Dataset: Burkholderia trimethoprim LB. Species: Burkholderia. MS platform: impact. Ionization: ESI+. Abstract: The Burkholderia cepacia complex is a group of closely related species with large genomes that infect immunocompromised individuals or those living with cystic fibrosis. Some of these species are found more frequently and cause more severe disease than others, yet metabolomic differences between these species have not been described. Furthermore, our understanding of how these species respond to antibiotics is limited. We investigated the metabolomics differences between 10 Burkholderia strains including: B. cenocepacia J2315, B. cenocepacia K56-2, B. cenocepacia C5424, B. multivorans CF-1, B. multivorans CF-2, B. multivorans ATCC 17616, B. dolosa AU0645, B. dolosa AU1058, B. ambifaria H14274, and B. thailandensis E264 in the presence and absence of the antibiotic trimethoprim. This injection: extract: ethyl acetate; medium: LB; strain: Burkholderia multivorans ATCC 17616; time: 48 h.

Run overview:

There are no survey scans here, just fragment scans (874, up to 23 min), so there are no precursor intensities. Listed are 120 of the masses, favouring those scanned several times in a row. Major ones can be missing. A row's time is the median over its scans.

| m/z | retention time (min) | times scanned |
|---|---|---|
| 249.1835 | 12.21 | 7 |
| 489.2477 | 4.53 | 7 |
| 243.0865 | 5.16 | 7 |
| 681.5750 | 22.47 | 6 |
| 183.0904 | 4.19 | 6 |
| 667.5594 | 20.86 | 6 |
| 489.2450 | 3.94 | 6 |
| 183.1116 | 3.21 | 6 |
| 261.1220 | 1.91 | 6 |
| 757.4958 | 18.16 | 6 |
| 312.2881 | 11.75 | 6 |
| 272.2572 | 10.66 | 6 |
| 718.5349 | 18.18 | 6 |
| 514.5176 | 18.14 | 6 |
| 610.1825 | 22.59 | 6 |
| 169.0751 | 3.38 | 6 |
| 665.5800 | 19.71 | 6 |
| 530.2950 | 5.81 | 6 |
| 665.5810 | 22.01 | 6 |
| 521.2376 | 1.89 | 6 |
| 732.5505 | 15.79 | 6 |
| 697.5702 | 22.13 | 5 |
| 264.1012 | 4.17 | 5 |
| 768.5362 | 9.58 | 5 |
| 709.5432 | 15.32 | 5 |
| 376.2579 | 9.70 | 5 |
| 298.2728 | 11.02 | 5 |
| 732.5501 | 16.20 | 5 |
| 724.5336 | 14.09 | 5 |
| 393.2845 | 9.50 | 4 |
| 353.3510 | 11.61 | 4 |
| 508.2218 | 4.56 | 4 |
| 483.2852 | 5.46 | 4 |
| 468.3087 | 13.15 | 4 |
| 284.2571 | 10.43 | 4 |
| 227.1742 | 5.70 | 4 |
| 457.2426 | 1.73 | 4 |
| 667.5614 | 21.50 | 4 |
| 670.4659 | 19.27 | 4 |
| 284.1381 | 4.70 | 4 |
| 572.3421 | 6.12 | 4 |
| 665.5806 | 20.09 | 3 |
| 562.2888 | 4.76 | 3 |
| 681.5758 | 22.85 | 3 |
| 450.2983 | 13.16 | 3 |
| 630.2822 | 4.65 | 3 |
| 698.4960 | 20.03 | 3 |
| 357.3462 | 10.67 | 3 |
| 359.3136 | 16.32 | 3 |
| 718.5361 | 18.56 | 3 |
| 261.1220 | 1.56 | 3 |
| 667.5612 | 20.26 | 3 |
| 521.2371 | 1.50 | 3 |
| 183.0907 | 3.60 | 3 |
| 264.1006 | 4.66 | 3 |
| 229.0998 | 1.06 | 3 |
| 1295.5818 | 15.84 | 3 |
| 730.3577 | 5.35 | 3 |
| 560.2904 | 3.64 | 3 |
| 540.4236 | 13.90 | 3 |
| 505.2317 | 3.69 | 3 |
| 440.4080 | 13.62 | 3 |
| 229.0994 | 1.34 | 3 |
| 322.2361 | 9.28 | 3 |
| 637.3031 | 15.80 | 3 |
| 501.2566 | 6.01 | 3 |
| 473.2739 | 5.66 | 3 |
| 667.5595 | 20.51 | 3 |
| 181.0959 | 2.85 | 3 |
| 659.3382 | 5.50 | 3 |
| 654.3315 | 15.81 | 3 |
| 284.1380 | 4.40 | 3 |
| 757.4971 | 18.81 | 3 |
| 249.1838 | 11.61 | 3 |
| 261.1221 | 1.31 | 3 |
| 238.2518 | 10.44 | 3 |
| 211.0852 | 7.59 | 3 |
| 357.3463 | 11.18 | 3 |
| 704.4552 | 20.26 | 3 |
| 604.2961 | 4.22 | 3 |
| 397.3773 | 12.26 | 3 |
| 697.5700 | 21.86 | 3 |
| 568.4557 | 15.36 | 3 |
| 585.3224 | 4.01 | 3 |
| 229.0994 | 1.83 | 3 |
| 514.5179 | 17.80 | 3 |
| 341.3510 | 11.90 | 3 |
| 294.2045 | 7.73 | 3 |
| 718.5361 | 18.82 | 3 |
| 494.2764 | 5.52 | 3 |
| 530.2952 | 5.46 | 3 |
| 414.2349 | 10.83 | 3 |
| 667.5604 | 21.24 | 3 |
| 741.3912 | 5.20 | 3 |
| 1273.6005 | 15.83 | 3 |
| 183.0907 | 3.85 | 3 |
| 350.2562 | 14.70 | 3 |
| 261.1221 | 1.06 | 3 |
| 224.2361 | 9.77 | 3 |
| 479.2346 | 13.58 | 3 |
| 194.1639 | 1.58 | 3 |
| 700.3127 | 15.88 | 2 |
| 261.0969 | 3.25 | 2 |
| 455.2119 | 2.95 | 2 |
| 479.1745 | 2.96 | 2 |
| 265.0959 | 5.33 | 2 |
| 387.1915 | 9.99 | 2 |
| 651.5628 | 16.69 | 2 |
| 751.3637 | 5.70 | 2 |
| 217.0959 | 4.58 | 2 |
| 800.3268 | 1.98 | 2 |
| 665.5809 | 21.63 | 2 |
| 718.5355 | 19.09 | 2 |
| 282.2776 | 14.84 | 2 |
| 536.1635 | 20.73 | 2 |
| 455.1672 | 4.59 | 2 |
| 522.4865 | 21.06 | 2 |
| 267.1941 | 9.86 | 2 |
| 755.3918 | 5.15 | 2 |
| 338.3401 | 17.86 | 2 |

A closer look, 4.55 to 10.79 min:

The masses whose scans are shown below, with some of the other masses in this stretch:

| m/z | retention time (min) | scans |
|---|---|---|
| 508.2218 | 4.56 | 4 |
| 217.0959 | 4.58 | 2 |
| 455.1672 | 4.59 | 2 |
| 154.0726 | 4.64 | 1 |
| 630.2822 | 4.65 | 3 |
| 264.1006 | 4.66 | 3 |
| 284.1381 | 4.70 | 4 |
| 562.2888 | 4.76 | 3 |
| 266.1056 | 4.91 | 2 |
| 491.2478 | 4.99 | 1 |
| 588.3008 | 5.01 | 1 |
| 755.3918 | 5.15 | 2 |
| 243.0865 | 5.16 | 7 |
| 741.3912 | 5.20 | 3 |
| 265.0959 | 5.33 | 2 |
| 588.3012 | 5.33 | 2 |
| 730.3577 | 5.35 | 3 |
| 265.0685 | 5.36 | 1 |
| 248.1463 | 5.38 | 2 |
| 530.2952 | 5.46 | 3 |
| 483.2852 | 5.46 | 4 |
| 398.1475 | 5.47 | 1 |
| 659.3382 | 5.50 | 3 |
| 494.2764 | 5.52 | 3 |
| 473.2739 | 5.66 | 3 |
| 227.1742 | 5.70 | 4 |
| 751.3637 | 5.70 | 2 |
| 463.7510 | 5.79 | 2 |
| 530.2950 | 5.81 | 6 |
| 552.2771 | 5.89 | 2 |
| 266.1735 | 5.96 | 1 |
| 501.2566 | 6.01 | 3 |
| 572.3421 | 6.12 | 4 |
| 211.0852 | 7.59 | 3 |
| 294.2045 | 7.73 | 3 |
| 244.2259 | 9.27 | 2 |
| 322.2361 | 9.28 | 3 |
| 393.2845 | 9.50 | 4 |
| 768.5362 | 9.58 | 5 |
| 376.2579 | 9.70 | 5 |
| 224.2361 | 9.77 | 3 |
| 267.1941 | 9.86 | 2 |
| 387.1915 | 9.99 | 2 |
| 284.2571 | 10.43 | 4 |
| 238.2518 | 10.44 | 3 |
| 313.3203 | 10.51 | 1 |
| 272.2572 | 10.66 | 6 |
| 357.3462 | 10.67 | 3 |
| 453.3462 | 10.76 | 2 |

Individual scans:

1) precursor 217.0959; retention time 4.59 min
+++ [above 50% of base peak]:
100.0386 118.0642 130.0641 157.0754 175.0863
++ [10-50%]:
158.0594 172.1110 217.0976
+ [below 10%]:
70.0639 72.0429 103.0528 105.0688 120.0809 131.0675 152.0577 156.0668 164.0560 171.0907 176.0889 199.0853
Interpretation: [M+H]+ of C12H12N2O2, probably N-Acetyl-beta-oxotryptamine, CC(=O)NCC(=O)c1c[nH]c2ccccc12. Confidence 0.71.
Possible structures for C12H12N2O2 [M+H]+ (probability): N-Acetyl-beta-oxotryptamine, CC(=O)NCC(=O)c1c[nH]c2ccccc12, p=0.71; N-[(1S)-1-(1H-indol-3-yl)-2-oxoethyl]acetamide, CC(=O)NC(C=O)c1c[nH]c2ccccc12, p=0.04; other, p=0.25
Annotated peaks: 70.0639: C4H8N+; 100.0386: C4H6NO2+ (piece *C(=O)CNC(C)=O); 103.0528: C8H7+; 105.0688: C8H9+; 118.0642: C8H8N+ (piece *c1c[nH]c2ccccc12); 120.0809: C8H10N+; 130.0641: C9H8N+ indolylmethyl (quinolinium); 157.0754: C10H9N2+; 158.0594: C10H8NO+ (piece *CC(=O)c1c[nH]c2ccccc12); 171.0907: C11H11N2+; 175.0863: C10H11N2O+; 199.0853: C12H11N2O+; 217.0976: C12H13N2O2+ (precursor)

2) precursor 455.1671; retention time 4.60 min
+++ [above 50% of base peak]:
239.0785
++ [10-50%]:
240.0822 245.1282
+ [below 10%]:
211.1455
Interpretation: Comes out with scan 1, and together they fit one molecule, C12H12N2O2, as [M+H]+ there and [2M+Na]+ here. That would make the ion C24H24N4NaO4+.
Annotated peaks: 239.0785: C12H12N2NaO2+

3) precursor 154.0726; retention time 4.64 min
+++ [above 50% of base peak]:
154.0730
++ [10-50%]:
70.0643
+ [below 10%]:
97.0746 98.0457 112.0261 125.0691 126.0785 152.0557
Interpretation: Neutral losses: CO to 126.0785. Fragments with one fitting formula: 97.0746 C5H9N2+. Formula: undetermined. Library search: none.

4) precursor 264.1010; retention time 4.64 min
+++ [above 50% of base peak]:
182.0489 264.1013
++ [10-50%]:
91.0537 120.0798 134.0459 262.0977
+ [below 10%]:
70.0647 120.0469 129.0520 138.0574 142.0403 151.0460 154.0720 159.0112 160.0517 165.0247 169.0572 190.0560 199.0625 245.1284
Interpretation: Fragments with one fitting formula: 91.0537 C7H7+, 70.0647 C4H8N+. Commonly read as 91.0537 (benzyl or tropylium), though other structures fit. Formula: undetermined. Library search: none.

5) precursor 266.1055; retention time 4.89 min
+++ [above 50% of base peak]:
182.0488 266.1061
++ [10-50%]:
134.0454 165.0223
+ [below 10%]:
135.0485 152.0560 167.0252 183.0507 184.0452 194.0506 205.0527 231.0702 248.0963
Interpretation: [M+H]+ of C11H15N5OS, probably CSc1nc(NCC=C(C)CO)c2[nH]cnc2n1. Confidence 0.73.
Possible structures for C11H15N5OS [M+H]+ (probability): CSc1nc(NCC=C(C)CO)c2[nH]cnc2n1, p=0.73; other, p=0.27
Annotated peaks: 134.0454: C5H4N5+; 165.0223: C6H5N4S+ (piece *c1nc(SC)nc2nc[nH]c12); 182.0488: C6H8N5S+ (piece *Nc1nc(SC)nc2nc[nH]c12); 248.0963: C11H14N5S+; 266.1061: C11H16N5OS+ (precursor)

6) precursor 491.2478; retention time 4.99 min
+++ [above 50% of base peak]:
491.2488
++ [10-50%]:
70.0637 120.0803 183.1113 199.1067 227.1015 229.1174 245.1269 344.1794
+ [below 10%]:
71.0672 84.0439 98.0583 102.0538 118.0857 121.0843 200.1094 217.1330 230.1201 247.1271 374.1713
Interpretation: Ion C24H35N4O7+, likely [M+H]+ of C24H34N4O7; structure open. Confidence 0.98. Likely class: Polypeptides.
Possible structures for C24H34N4O7 [M+H]+ (probability): CC(C)C(NC(=O)C(CCC(=O)O)NC(=O)C1CCCN1C(=O)C(N)Cc1ccccc1)C(=O)O (in silico), p=0.23; other, p=0.77
Annotated peaks: 84.0439: C4H6NO+; 102.0538: C4H8NO2+; 118.0857: C5H12NO2+; 120.0803: C8H10N+; 183.1113: C9H15N2O2+; 199.1067: C9H15N2O3+; 217.1330: C13H17N2O+; 227.1015: C10H15N2O4+; 229.1174: C10H17N2O4+; 245.1269: C14H17N2O2+; 247.1271: C10H19N2O5+; 344.1794: C15H26N3O6+; 491.2488: C24H35N4O7+ (precursor)

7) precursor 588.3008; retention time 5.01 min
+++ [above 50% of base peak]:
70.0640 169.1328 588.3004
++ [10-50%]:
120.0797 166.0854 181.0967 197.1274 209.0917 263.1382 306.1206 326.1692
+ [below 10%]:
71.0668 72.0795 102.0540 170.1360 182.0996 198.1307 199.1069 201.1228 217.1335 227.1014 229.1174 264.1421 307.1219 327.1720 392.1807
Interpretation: Tentatively CC(C)C(NC(=O)C1CCCN1)C(=O)NC(CCC(=O)O)C(=O)N1CCCC1C(=O)NC(Cc1ccccc1)C(=O)O or a related isomer (C29H41N5O8, [M+H]+). Confidence 0.52. Likely class: Polypeptides.
Possible structures for C29H41N5O8 [M+H]+ (probability): CC(C)C(NC(=O)C1CCCN1)C(=O)NC(CCC(=O)O)C(=O)N1CCCC1C(=O)NC(Cc1ccccc1)C(=O)O, p=0.45; other, p=0.55
Annotated peaks: 70.0640: C4H8N+; 120.0797: C8H10N+; 166.0854: C9H12NO2+; 169.1328: C9H17N2O+; 181.0967: C9H13N2O2+; 197.1274: C10H17N2O2+; 199.1069: C9H15N2O3+; 209.0917: C10H13N2O3+; 263.1382: C14H19N2O3+; 306.1206: C18H16N3O2+; 326.1692: C15H24N3O5+; 588.3004: C29H42N5O8+ (precursor)

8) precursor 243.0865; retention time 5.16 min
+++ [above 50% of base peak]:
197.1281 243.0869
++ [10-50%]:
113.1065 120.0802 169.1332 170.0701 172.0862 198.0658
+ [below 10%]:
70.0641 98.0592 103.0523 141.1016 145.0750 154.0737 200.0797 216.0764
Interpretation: [M+H]+ of C12H10N4O2: lumichrome, Cc1cc2nc3[nH]c(=O)[nH]c(=O)c3nc2cc1C. Confidence 0.96. Likely class: Pteridines and derivatives.
Possible structures for C12H10N4O2 [M+H]+ (probability): lumichrome, Cc1cc2nc3[nH]c(=O)[nH]c(=O)c3nc2cc1C, p=0.96; other, p=0.04
Annotated peaks: 145.0750: C9H9N2+; 170.0701: C10H8N3+; 172.0862: C10H10N3+; 198.0658: C11H8N3O+; 200.0797: C11H10N3O+; 216.0764: C11H10N3O2+; 243.0869: C12H11N4O2+ (precursor)

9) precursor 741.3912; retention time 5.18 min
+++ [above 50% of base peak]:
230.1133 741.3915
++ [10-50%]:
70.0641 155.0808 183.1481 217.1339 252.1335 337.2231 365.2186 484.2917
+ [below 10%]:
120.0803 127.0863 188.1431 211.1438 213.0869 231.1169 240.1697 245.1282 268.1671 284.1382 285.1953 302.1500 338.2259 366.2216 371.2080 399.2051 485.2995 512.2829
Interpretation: Ion C36H53N8O9+, likely [M+H]+ of C36H52N8O9; structure open. Confidence 0.88.
Possible structures for C36H52N8O9 [M+H]+ (probability): CCC(C)C(NC(=O)C1CCCN1C(=O)CNC(=O)C1CCCN1C(=O)C(N)Cc1ccccc1)C(=O)N1CCCC1C(=O)NC(CC(N)=O)C(=O)O, p=0.47; other, p=0.53
Annotated peaks: 70.0641: C4H8N+; 120.0803: C8H10N+; 127.0863: C6H11N2O+; 155.0808: C7H11N2O2+; 183.1481: C10H19N2O+; 188.1431: C13H18N+; 211.1438: C11H19N2O2+; 240.1697: C12H22N3O2+; 245.1282: C14H17N2O2+; 252.1335: C12H18N3O3+; 268.1671: C18H22NO+; 284.1382: C16H18N3O2+; 285.1953: C18H25N2O+; 741.3915: C36H53N8O9+ (precursor)

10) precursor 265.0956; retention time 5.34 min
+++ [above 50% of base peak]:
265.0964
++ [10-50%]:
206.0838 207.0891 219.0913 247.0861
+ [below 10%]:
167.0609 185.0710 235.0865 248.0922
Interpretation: [M+H]+ of C16H12N2O2, probably Perlolyrine, OCc1ccc(-c2nccc3c2[nH]c2ccccc23)o1. Confidence 0.74.
Possible structures for C16H12N2O2 [M+H]+ (probability): Perlolyrine, OCc1ccc(-c2nccc3c2[nH]c2ccccc23)o1, p=0.74; other, p=0.26
Annotated peaks: 206.0838: C14H10N2+•; 219.0913: C15H11N2+; 235.0865: C15H11N2O+; 247.0861: C16H11N2O+; 265.0964: C16H13N2O2+ (precursor)

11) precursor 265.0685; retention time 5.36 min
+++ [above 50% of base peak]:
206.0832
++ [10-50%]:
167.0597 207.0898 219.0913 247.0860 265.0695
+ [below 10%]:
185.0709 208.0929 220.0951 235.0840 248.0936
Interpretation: Ion formula C12H10N4NaO2+; adduct and structure open. This ion alone may not settle the call.

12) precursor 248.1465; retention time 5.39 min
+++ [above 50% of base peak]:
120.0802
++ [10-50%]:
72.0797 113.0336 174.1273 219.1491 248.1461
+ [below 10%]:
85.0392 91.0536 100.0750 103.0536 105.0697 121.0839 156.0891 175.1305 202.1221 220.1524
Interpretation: Fragments with one fitting formula: 174.1273 C12H16N+, 120.0802 C8H10N+, 103.0536 C8H7+, 91.0536 C7H7+, 72.0797 C4H10N+. Commonly read as 120.0802 (phenylalanine immonium), though other structures fit. Candidate ion formulas, none certain: C15H22NS+ 0.10. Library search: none.

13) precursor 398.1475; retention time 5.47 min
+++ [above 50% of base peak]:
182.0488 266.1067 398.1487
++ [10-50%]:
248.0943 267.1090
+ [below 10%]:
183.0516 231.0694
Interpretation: [M+H]+ of C16H23N5O5S; best candidate, uncertain: 2-Methylthioribosyl-trans-zeatin, CSc1nc(NCC=C(C)CO)c2ncn(C3OC(CO)C(O)C3O)c2n1. Confidence 0.70.
Possible structures for C16H23N5O5S [M+H]+ (probability): 2-Methylthioribosyl-trans-zeatin, CSc1nc(NCC=C(C)CO)c2ncn(C3OC(CO)C(O)C3O)c2n1, p=0.70; other, p=0.30
Annotated peaks: 182.0488: C6H8N5S+; 231.0694: C11H11N4S+; 398.1487: C16H24N5O5S+ (precursor)

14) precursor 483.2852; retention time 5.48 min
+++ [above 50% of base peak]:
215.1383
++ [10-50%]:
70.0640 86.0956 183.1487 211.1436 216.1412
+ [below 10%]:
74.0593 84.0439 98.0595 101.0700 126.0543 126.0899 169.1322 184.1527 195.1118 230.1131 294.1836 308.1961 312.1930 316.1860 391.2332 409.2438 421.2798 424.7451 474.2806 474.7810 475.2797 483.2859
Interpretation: Fragments with one fitting formula: 126.0543 C6H8NO2+, 86.0956 C5H12N+, 74.0593 C3H8NO+, 70.0640 C4H8N+. Commonly read as 70.0640 (proline immonium), though other structures fit. Formula: undetermined. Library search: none.

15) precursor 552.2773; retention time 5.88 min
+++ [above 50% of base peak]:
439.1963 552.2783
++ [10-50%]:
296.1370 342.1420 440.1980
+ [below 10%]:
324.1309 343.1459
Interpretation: Ion C27H39N5NaO6+, likely [M+Na]+ of C27H39N5O6; structure open. Confidence 0.98. Likely class: Polypeptides.
Possible structures for C27H39N5O6 [M+Na]+ (probability): CCC(C)C(NC(=O)C1CCCN1C(=O)C(Cc1ccccc1)NC(=O)C1CCCN1C(=O)CN)C(=O)O, p=0.48; CC(C)CC(NC(=O)C1CCCN1C(=O)C(Cc1ccccc1)NC(=O)C1CCCN1C(=O)CN)C(=O)O, p=0.11; other, p=0.41
Annotated peaks: 296.1370: C17H18N3O2+; 552.2783: C27H39N5NaO6+ (precursor)

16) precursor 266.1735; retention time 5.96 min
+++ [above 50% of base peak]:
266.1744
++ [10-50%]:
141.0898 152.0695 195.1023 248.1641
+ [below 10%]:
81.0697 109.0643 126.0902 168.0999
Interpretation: Ion C15H24NO3+, likely [M+H]+ of C15H23NO3; structure open. Confidence 0.85.
Annotated peaks: 81.0697: C6H9+; 109.0643: C7H9O+; 126.0902: C7H12NO+; 141.0898: C8H13O2+; 152.0695: C8H10NO2+; 248.1641: C15H22NO2+; 266.1744: C15H24NO3+ (precursor)

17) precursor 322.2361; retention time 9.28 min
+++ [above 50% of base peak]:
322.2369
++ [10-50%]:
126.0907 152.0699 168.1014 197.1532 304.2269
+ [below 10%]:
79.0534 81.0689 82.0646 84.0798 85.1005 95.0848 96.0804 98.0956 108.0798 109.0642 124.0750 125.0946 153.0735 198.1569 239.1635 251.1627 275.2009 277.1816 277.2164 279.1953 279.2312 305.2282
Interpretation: Ion C19H32NO3+, likely [M+H]+ of C19H31NO3; structure open. Confidence 0.72.
Annotated peaks: 79.0534: C6H7+; 81.0689: C6H9+; 82.0646: C5H8N+; 84.0798: C5H10N+; 85.1005: C6H13+; 95.0848: C7H11+; 96.0804: C6H10N+; 98.0956: C6H12N+; 108.0798: C7H10N+; 109.0642: C7H9O+; 124.0750: C7H10NO+; 125.0946: C8H13O+; 126.0907: C7H12NO+; 152.0699: C8H10NO2+; 168.1014: C9H14NO2+; 197.1532: C12H21O2+; 239.1635: C14H23O3+; 251.1627: C15H23O3+; 279.1953: C17H27O3+; 279.2312: C18H31O2+; 304.2269: C19H30NO2+; 322.2369: C19H32NO3+ (precursor)

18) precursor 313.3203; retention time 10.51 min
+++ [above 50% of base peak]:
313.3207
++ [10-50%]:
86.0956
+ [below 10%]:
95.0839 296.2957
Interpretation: Ion C19H41N2O+, likely [M+H]+ of C19H40N2O; structure open. Confidence 0.98.
Annotated peaks: 86.0956: C5H12N+; 313.3207: C19H41N2O+ (precursor)

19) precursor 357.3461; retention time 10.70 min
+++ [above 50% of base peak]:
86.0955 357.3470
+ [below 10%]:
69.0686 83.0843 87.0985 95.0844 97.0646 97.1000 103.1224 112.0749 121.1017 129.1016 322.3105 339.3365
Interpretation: Ion C21H45N2O2+, likely [M+H]+ of C21H44N2O2; structure open. Confidence 1.00. Likely class: Fatty Acyls.
Possible structures for C21H44N2O2 [M+H]+ (probability): CCCCCCCCCCCCCC(O)CC(=O)NCCCCCN (in silico), p=0.22; other, p=0.78
Annotated peaks: 69.0686: C5H9+; 83.0843: C6H11+; 86.0955: C5H12N+; 103.1224: C5H15N2+; 112.0749: C6H10NO+; 129.1016: C6H13N2O+; 339.3365: C21H43N2O+; 357.3470: C21H45N2O2+ (precursor)

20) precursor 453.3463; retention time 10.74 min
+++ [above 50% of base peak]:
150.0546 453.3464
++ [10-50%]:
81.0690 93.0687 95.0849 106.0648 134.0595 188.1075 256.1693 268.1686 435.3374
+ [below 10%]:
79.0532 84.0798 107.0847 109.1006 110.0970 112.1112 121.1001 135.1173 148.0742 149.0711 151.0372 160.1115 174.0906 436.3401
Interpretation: Ion formula C29H45N2O2+; adduct and structure open. Confidence 0.98.
Annotated peaks: 79.0532: C6H7+; 81.0690: C6H9+; 84.0798: C5H10N+; 93.0687: C7H9+; 95.0849: C7H11+; 106.0648: C7H8N+; 107.0847: C8H11+; 109.1006: C8H13+; 112.1112: C7H14N+; 121.1001: C9H13+; 134.0595: C8H8NO+; 148.0742: C9H10NO+; 149.0711: C8H9N2O+; 150.0546: C8H8NO2+; 160.1115: C11H14N+; 174.0906: C11H12NO+; 256.1693: C17H22NO+; 268.1686: C18H22NO+; 453.3464: C29H45N2O2+ (precursor)

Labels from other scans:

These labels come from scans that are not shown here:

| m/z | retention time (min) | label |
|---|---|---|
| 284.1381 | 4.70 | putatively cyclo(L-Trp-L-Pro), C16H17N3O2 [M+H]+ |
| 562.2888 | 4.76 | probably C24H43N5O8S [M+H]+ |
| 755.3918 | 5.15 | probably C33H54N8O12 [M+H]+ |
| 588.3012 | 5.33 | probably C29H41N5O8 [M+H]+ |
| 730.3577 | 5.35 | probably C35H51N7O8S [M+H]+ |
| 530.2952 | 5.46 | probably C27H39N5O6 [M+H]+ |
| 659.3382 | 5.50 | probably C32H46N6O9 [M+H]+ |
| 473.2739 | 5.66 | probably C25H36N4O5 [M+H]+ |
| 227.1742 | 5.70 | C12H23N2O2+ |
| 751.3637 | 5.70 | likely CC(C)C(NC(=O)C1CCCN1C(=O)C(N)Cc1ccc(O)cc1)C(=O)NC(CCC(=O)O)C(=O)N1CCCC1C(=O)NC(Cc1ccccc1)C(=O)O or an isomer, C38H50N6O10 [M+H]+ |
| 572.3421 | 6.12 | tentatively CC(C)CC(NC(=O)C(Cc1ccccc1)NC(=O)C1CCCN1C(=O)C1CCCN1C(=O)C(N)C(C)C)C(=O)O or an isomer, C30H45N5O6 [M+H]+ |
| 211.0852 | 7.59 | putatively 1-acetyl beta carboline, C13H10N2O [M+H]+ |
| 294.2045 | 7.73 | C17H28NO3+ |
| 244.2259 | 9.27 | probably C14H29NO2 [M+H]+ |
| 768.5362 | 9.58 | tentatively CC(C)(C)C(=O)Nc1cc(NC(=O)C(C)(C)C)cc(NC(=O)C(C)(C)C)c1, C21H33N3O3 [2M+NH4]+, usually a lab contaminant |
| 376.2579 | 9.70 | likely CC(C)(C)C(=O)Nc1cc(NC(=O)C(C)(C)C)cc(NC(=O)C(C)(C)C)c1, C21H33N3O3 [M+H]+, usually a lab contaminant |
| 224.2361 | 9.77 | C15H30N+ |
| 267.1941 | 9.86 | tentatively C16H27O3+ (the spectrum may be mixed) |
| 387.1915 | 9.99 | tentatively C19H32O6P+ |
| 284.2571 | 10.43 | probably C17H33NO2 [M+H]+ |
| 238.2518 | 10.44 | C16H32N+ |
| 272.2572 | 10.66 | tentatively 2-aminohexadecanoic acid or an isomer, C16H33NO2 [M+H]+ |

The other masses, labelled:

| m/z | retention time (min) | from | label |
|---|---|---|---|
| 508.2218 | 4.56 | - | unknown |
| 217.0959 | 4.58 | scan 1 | likely N-Acetyl-beta-oxotryptamine, C12H12N2O2 [M+H]+ |
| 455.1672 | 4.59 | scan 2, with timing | probably [2M+Na]+ of the molecule that gives 217.0959 (likely N-Acetyl-beta-oxotryptamine) |
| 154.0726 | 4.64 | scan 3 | unknown |
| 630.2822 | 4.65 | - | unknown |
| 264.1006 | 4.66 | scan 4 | unknown |
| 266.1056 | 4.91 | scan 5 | likely CSc1nc(NCC=C(C)CO)c2[nH]cnc2n1, C11H15N5OS [M+H]+ |
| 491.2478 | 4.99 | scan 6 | probably C24H34N4O7 [M+H]+ |
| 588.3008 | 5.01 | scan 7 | tentatively CC(C)C(NC(=O)C1CCCN1)C(=O)NC(CCC(=O)O)C(=O)N1CCCC1C(=O)NC(Cc1ccccc1)C(=O)O or an isomer, C29H41N5O8 [M+H]+ |
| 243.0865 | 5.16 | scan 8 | lumichrome, C12H10N4O2 [M+H]+ |
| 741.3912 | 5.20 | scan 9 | probably C36H52N8O9 [M+H]+ |
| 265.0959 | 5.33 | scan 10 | likely Perlolyrine, C16H12N2O2 [M+H]+ |
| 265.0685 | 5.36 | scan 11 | probably C12H10N4NaO2+ |
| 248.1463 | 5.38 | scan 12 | unknown |
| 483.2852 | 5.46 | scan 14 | unknown |
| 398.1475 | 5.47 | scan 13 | tentatively 2-Methylthioribosyl-trans-zeatin, C16H23N5O5S [M+H]+ |
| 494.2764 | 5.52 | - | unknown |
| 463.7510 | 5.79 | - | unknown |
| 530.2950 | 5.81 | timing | probably [M+H]+ of the molecule that gives 552.2771 (C27H39N5O6) |
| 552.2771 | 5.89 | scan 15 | probably C27H39N5O6 [M+Na]+ |
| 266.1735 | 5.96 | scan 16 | probably C15H23NO3 [M+H]+ |
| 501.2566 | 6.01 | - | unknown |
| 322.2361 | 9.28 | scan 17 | probably C19H31NO3 [M+H]+ |
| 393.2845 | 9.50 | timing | probably [M+NH4]+ of the molecule that gives 768.5362 (C21H33N3O3), usually a lab contaminant |
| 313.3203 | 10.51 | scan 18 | probably C19H40N2O [M+H]+ |
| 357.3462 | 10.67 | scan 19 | probably C21H44N2O2 [M+H]+ |
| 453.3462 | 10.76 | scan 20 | C29H45N2O2+ |

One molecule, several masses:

- At 4.58 min, 2 masses probably come from one molecule, likely N-Acetyl-beta-oxotryptamine (C12H12N2O2): 217.0959 [M+H]+ and 455.1672 [2M+Na]+.
- At 5.89 min, 2 masses probably come from one molecule, C27H39N5O6: 552.2771 [M+Na]+ and 530.2950 [M+H]+.
- At 9.58 min, 2 masses probably come from one molecule, tentatively CC(C)(C)C(=O)Nc1cc(NC(=O)C(C)(C)C)cc(NC(=O)C(C)(C)C)c1 (C21H33N3O3), usually a lab contaminant: 768.5362 [2M+NH4]+ and 393.2845 [M+NH4]+.